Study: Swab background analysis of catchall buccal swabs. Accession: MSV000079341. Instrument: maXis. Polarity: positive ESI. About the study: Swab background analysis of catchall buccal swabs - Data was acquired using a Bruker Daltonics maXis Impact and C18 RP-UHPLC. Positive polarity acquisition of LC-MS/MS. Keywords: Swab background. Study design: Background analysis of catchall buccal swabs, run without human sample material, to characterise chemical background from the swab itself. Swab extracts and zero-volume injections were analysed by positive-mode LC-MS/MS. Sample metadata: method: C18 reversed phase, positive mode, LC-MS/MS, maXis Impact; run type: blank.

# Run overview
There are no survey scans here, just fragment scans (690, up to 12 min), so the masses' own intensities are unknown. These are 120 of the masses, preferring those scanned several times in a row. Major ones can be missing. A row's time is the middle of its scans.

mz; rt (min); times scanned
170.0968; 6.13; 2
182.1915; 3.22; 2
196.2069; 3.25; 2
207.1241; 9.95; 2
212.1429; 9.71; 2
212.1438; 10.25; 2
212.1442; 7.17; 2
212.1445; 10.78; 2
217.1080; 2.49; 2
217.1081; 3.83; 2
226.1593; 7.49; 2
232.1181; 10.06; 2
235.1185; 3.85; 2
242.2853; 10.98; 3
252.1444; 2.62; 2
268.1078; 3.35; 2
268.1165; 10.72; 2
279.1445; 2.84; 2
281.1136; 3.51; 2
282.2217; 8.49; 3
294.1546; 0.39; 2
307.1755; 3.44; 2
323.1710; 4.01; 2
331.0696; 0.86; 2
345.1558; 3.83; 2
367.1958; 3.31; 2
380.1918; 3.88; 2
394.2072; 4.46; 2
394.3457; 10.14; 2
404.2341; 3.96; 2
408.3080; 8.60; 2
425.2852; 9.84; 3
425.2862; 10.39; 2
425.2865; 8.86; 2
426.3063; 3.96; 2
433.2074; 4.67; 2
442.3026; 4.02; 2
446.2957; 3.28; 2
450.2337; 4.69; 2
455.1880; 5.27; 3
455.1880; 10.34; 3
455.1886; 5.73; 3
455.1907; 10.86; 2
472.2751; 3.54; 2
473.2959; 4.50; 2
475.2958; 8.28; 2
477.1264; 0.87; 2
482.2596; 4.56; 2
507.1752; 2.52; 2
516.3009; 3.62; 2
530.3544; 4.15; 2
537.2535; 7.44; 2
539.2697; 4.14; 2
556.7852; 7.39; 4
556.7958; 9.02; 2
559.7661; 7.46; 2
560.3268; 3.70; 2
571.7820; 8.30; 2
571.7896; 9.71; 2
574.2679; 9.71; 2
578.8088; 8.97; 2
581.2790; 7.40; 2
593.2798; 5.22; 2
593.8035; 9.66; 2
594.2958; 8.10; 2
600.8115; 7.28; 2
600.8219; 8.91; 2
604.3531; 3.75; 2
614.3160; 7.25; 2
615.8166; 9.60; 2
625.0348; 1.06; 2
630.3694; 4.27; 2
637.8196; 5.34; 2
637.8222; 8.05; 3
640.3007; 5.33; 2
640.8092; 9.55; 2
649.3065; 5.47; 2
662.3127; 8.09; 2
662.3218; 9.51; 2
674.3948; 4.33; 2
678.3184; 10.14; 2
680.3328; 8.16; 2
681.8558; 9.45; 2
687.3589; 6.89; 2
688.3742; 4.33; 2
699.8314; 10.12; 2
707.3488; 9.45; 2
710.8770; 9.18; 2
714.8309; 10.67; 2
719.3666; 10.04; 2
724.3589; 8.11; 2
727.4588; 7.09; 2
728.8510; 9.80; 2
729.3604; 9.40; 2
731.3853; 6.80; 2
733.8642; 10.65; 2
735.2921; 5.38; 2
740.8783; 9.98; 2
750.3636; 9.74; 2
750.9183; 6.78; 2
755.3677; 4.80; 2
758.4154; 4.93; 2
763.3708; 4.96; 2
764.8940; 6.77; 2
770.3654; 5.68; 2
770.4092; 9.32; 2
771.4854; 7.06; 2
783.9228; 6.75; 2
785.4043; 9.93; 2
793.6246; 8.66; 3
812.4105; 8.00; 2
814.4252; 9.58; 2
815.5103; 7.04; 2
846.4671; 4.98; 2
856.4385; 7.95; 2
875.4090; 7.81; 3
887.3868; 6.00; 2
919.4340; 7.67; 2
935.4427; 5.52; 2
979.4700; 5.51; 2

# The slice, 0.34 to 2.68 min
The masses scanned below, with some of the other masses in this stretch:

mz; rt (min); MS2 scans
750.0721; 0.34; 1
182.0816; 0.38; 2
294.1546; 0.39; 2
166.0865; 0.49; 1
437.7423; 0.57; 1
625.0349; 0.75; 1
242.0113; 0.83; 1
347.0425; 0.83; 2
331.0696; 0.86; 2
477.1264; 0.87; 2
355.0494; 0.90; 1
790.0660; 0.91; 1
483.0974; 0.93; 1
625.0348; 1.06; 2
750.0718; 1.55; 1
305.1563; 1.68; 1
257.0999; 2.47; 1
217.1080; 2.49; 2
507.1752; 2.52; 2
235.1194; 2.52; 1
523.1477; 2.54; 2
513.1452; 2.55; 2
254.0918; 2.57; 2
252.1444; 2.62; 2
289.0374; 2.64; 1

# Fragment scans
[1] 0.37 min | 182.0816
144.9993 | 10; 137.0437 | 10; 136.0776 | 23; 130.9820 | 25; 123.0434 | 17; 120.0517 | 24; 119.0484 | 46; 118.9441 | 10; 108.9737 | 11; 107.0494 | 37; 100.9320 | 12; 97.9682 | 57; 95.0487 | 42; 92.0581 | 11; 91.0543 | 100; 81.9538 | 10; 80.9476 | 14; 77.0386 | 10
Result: Ion C9H12NO3+, likely [M+H]+ of C9H11NO3; structure open. Estimated probability 0.89.
Peak assignments: m/z 136.0776 C8H10NO+ (loss of CH2O2) | m/z 123.0434 C7H7O2+ (loss of C2H5NO) | m/z 119.0484 C8H7O+ (loss of CH5NO2) | m/z 107.0494 C7H7O+ (loss of C2H5NO2) | m/z 95.0487 C6H7O+ (loss of C3H5NO2) | m/z 91.0543 C7H7+ (loss of C2H5NO3) | m/z 77.0386 C6H5+
Possible structures for C9H11NO3 [M+H]+ (probability): Tyrosine, NC(Cc1ccc(O)cc1)C(=O)O (0.32) | o-Tyrosine, NC(Cc1ccccc1O)C(=O)O (0.04) | none of these (0.64)

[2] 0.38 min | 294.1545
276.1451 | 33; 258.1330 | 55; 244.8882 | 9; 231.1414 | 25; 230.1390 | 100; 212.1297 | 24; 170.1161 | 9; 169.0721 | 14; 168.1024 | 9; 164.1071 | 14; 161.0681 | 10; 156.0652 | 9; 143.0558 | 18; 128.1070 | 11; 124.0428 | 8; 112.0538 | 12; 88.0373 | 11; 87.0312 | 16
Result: Ion C12H24NO7+, likely [M+H]+ of C12H23NO7; structure open. Estimated probability 0.87.
Peak assignments: m/z 276.1451 C12H22NO6+ (loss of H2O) | m/z 258.1330 C12H20NO5+ (loss of 2 H2O) | m/z 230.1390 C11H20NO4+ (loss of CH2O2 + H2O) | m/z 212.1297 C11H18NO3+ | m/z 170.1161 C9H16NO2+ | m/z 169.0721 C5H13O6+ | m/z 168.1024 C9H14NO2+ | m/z 164.1071 C10H14NO+ | m/z 156.0652 C7H10NO3+ | m/z 128.1070 C7H14NO+

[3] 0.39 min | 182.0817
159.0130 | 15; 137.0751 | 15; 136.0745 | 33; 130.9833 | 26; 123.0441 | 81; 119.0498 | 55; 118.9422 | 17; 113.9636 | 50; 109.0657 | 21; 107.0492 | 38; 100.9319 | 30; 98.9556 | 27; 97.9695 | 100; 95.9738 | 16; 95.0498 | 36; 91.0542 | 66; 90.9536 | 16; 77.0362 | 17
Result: Ion C9H12NO3+, likely [M+H]+ of C9H11NO3; structure open. Some main peaks are unassigned, so the spectrum may be mixed.

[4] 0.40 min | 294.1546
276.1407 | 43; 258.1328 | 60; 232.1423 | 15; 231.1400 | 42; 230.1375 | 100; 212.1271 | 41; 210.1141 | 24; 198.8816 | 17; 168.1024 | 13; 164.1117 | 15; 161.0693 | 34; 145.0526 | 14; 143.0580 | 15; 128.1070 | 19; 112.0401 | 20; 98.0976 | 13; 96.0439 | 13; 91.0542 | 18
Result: [M+H]+ of C12H23NO7; a weak lead is CC(C)CC(NC(C=O)C(O)C(O)C(O)CO)C(=O)O or something close to it. Estimated probability 0.57.
Peak assignments: m/z 258.1328 C12H20NO5+ (loss of 2 H2O) | m/z 230.1375 C11H20NO4+ (loss of CH2O2 + H2O) | m/z 212.1271 C11H18NO3+ | m/z 210.1141 C11H16NO3+ | m/z 168.1024 C9H14NO2+ | m/z 128.1070 C7H14NO+ | m/z 112.0401 C5H6NO2+ | m/z 98.0976 C6H12N+ | m/z 96.0439 C5H6NO+ | m/z 91.0542 C7H7+
Possible structures for C12H23NO7 [M+H]+ (probability): CC(C)CC(NC(C=O)C(O)C(O)C(O)CO)C(=O)O (0.21) | none of these (0.79)

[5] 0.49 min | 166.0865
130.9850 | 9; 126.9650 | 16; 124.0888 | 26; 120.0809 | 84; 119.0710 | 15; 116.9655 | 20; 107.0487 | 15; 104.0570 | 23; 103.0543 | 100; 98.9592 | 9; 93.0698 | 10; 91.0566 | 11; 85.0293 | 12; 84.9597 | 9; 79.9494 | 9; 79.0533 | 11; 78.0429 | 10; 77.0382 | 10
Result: Ion C9H12NO2+, likely [M+H]+ of C9H11NO2; structure open. Estimated probability 0.82.
Peak assignments: m/z 120.0809 C8H10N+ (loss of CH2O2) | m/z 107.0487 C7H7O+ (loss of C2H5NO) | m/z 103.0543 C8H7+ (loss of CH5NO2) | m/z 93.0698 C7H9+ (loss of C2H3NO2) | m/z 85.0293 C4H5O2+ (loss of C5H7N) | m/z 79.0533 C6H7+ (loss of C3H5NO2) | m/z 77.0382 C6H5+ (loss of C3H7NO2)

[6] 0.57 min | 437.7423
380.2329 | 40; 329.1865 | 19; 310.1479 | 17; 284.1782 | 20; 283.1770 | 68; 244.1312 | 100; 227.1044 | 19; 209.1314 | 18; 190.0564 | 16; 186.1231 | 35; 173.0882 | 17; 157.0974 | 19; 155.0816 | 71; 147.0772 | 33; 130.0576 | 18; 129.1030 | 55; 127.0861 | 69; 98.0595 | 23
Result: Formula: undetermined. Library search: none.

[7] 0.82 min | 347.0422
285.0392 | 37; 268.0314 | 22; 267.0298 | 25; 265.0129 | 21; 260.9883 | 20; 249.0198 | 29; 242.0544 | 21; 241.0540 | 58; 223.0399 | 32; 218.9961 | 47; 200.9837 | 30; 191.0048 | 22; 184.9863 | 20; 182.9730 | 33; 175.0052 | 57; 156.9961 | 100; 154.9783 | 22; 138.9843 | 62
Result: Mass differences fit C6H10O4 to 200.9837. Formula candidates: C12H10F3N4O3S+, score 0.12. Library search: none.

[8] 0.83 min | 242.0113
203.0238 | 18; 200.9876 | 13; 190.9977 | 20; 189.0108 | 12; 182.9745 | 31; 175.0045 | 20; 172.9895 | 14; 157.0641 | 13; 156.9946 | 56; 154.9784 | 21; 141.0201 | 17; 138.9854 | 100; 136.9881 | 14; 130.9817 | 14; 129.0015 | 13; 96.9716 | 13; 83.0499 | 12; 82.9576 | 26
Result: Formula candidates: C9H8NO5S+, score 0.64. If right, neutral C9H7NO5S, [M+H]+. If C9H8NO5S+: assigned product ions: 200.9876 C7H5O5S+, 172.9895 C6H5O4S+, 156.9946 C6H5O3S+, 141.0201 C6H5O4+, 130.9817 C4H3O3S+, 129.0015 C5H5O2S+. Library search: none.

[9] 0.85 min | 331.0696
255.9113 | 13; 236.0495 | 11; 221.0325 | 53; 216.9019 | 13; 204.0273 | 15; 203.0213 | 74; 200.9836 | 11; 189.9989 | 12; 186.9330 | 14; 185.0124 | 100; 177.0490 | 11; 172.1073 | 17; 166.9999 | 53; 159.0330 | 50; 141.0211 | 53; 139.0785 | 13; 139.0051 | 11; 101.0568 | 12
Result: Mass differences fit C6H10O4 to 185.0124. Formula candidates: C11H15N4O6S+, score 0.16. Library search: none.

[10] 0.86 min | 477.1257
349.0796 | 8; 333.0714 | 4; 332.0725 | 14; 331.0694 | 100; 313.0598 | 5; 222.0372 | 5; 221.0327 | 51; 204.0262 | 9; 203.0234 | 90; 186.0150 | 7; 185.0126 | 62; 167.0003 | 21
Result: Reads as metal adduct ion. Estimated probability 0.73.

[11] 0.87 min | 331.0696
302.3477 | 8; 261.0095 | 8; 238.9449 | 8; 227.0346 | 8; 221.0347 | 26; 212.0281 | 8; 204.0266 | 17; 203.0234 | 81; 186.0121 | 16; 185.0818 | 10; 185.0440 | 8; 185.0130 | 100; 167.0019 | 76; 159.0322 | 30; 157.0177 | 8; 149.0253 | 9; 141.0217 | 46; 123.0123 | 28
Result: Reads as metal adduct ion. Estimated probability 0.62.

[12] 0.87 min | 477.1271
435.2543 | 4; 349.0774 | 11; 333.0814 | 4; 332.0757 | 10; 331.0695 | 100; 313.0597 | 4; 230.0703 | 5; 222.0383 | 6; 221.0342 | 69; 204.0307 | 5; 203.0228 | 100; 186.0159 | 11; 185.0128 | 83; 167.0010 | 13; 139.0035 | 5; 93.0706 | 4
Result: Reads as metal adduct ion. Estimated probability 0.73.

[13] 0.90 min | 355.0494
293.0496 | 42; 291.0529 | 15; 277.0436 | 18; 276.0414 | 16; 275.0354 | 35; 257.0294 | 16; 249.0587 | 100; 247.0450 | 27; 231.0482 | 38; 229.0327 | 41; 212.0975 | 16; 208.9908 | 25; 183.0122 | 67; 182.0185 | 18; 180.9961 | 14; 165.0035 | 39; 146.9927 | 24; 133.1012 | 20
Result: Mass differences fit C6H10O4 to 208.9908. Formula: undetermined. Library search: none.

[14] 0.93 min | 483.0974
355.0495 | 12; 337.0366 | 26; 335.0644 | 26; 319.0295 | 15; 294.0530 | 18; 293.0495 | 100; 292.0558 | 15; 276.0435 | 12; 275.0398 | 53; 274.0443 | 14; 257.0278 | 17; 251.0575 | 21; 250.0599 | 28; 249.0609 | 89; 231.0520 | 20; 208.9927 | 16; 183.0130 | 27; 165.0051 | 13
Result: Mass differences fit C6H10O4 to 337.0366. Formula candidates: C21H23O11S+, score 0.26. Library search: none.

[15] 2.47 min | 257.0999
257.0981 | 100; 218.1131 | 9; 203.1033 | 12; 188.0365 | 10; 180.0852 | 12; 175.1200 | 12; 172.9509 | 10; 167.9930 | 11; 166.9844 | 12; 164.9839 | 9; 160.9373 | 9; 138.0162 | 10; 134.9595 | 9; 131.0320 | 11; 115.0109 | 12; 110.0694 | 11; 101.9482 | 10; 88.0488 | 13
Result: The ion is C10H18NaO6+. Another ion of the same compound would help confirm this.

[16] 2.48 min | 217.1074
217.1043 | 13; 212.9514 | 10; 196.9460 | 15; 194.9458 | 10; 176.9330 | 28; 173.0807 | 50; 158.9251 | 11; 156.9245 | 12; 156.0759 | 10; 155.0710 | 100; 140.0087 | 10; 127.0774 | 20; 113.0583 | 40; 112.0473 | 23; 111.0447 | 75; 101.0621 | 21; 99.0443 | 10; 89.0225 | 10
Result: Ion formula probably C10H17O5+. Estimated probability 0.68.
Peak assignments: m/z 173.0807 C8H13O4+ (loss of C2H4O) | m/z 155.0710 C8H11O3+ (loss of C2H6O2) | m/z 127.0774 C7H11O2+ (loss of C3H6O3) | m/z 113.0583 C6H9O2+ | m/z 111.0447 C6H7O2+ | m/z 99.0443 C5H7O2+ | m/z 89.0225 C3H5O3+

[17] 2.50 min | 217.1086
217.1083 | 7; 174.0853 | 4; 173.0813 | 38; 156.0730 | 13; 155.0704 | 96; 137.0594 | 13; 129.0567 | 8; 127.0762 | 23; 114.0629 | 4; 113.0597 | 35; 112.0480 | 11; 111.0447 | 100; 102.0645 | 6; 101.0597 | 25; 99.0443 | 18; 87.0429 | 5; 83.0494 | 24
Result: [M+H]+ of C10H16O5; a weak lead is Lactone G (AA-DEG), O=C1CCCCC(=O)OCCOCCO1 or something close to it. Estimated probability 0.55.
Peak assignments: m/z 217.1083 C10H17O5+ precursor | m/z 173.0813 C8H13O4+ (loss of C2H4O) | m/z 155.0704 C8H11O3+ (loss of C2H6O2) | m/z 137.0594 C8H9O2+ | m/z 129.0567 C6H9O3+ (loss of C4H8O2) | m/z 127.0762 C7H11O2+ (loss of C3H6O3) | m/z 113.0597 C6H9O2+ | m/z 111.0447 C6H7O2+ | m/z 101.0597 C5H9O2+ | m/z 99.0443 C5H7O2+ | m/z 87.0429 C4H7O2+ | m/z 83.0494 C5H7O+
Possible structures (probability): Lactone G (AA-DEG), O=C1CCCCC(=O)OCCOCCO1 as [M+H]+ (0.16) | bis(2-hydroxyethyl) hexanedioate, O=C(CCCCC(=O)OCCO)OCCO as [M+H-H2O]+ (0.16) | none of these (0.68)

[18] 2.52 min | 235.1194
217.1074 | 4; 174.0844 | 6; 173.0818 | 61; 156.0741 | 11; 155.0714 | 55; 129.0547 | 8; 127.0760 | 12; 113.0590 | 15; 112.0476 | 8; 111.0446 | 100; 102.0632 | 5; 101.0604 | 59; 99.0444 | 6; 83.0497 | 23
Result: [M+H]+ of C10H18O6; best candidate, uncertain: 6-[2-(2-hydroxyethoxy)ethoxy]-6-oxohexanoic acid, O=C(O)CCCCC(=O)OCCOCCO. Estimated probability 0.51.
Peak assignments: m/z 217.1074 C10H17O5+ (loss of H2O) | m/z 173.0818 C8H13O4+ (loss of C2H6O2) | m/z 155.0714 C8H11O3+ | m/z 129.0547 C6H9O3+ | m/z 127.0760 C7H11O2+ | m/z 113.0590 C6H9O2+ | m/z 111.0446 C6H7O2+ | m/z 101.0604 C5H9O2+ | m/z 99.0444 C5H7O2+ | m/z 83.0497 C5H7O+
Possible structures for C10H18O6 [M+H]+ (probability): 6-[2-(2-hydroxyethoxy)ethoxy]-6-oxohexanoic acid, O=C(O)CCCCC(=O)OCCOCCO (0.51) | bis(2-hydroxyethyl) hexanedioate, O=C(CCCCC(=O)OCCO)OCCO (0.18) | none of these (0.31)

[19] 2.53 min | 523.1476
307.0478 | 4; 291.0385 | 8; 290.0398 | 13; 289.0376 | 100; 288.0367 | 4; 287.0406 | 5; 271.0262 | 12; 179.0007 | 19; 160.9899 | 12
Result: Formula candidates: C22H27N4O9S+, score 0.13. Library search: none.

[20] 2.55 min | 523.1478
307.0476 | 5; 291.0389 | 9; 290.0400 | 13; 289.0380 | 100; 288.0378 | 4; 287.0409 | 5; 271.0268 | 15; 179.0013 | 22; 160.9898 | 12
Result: Formula candidates: C22H27N4O9S+, score 0.15. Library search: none.

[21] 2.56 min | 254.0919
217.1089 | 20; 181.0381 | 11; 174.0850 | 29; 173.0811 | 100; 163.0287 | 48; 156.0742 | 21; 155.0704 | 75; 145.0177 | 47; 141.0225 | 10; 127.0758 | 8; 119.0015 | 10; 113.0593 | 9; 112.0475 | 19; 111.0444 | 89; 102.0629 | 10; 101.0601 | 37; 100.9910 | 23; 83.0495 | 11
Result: Mass differences fit C3H9NO2 to 163.0287. Formula: undetermined. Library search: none.

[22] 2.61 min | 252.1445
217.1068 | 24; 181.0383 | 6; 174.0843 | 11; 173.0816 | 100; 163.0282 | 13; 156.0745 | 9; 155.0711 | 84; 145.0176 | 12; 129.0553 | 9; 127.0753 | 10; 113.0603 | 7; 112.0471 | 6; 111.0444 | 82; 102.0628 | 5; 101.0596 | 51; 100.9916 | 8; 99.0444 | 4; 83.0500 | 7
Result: [M+NH4]+ of C10H18O6; best candidate, uncertain: 6-[2-(2-hydroxyethoxy)ethoxy]-6-oxohexanoic acid, O=C(O)CCCCC(=O)OCCOCCO. Estimated probability 0.59.
Peak assignments: m/z 217.1068 C10H17O5+ (loss of H2O + NH3) | m/z 173.0816 C8H13O4+ | m/z 155.0711 C8H11O3+ | m/z 129.0553 C6H9O3+ | m/z 127.0753 C7H11O2+ | m/z 113.0603 C6H9O2+ | m/z 111.0444 C6H7O2+ | m/z 101.0596 C5H9O2+ | m/z 99.0444 C5H7O2+ | m/z 83.0500 C5H7O+
Possible structures for C10H18O6 [M+NH4]+ (probability): 6-[2-(2-hydroxyethoxy)ethoxy]-6-oxohexanoic acid, O=C(O)CCCCC(=O)OCCOCCO (0.59) | bis(2-hydroxyethyl) hexanedioate, O=C(CCCCC(=O)OCCO)OCCO (0.15) | none of these (0.26)

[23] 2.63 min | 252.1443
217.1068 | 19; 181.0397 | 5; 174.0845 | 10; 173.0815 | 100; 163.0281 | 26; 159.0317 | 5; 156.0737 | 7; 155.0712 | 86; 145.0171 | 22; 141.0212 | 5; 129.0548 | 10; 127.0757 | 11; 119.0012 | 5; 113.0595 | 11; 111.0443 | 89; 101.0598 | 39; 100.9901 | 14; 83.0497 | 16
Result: [M+NH4]+ of C10H18O6; best candidate, uncertain: 6-[2-(2-hydroxyethoxy)ethoxy]-6-oxohexanoic acid, O=C(O)CCCCC(=O)OCCOCCO. Estimated probability 0.57.
Peak assignments: m/z 217.1068 C10H17O5+ (loss of H2O + NH3) | m/z 173.0815 C8H13O4+ | m/z 155.0712 C8H11O3+ | m/z 129.0548 C6H9O3+ | m/z 127.0757 C7H11O2+ | m/z 113.0595 C6H9O2+ | m/z 111.0443 C6H7O2+ | m/z 101.0598 C5H9O2+ | m/z 83.0497 C5H7O+
Possible structures for C10H18O6 [M+NH4]+ (probability): 6-[2-(2-hydroxyethoxy)ethoxy]-6-oxohexanoic acid, O=C(O)CCCCC(=O)OCCOCCO (0.57) | bis(2-hydroxyethyl) hexanedioate, O=C(CCCCC(=O)OCCO)OCCO (0.15) | none of these (0.28)

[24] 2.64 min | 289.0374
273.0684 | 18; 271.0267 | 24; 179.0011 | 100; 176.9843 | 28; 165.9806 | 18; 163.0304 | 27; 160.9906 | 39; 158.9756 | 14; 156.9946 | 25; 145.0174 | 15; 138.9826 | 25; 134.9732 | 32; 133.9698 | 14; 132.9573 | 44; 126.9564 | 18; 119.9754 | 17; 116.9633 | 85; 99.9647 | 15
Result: Mass differences fit H2O to 271.0267, C5H8O4 to 156.9946. Formula: undetermined. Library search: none.

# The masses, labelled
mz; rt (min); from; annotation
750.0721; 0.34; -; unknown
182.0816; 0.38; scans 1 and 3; probably C9H11NO3 [M+H]+
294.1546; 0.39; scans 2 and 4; tentatively CC(C)CC(NC(C=O)C(O)C(O)C(O)CO)C(=O)O or an isomer, C12H23NO7 [M+H]+
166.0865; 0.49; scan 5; probably C9H11NO2 [M+H]+
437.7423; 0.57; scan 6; unknown
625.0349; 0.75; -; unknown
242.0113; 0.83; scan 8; unknown
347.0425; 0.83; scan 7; unknown
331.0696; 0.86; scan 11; probably a metal adduct ion
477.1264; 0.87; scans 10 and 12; probably a metal adduct ion
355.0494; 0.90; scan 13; unknown
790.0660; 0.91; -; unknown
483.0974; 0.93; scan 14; unknown
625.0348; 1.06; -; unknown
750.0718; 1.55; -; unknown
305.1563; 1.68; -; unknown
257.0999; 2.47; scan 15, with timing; probably [M+Na]+ of the molecule that gives 235.1194 (C10H18O6), usually a lab contaminant
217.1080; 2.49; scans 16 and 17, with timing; tentatively Lactone G (AA-DEG) or an isomer, C10H16O5 [M+H]+, usually a lab contaminant, though it may just be [M+H-H2O]+ of the molecule that gives 235.1194 (C10H18O6), usually a lab contaminant
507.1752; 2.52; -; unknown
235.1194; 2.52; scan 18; tentatively 6-[2-(2-hydroxyethoxy)ethoxy]-6-oxohexanoic acid, C10H18O6 [M+H]+, usually a lab contaminant
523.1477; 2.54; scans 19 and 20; unknown
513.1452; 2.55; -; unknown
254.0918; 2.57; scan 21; unknown
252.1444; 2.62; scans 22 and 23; tentatively 6-[2-(2-hydroxyethoxy)ethoxy]-6-oxohexanoic acid, C10H18O6 [M+NH4]+, usually a lab contaminant
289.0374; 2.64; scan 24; unknown

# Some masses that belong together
- At 2.52 min, 2 masses probably come from one molecule, tentatively 6-[2-(2-hydroxyethoxy)ethoxy]-6-oxohexanoic acid (C10H18O6), usually a lab contaminant: 235.1194 [M+H]+ and 257.0999 [M+Na]+.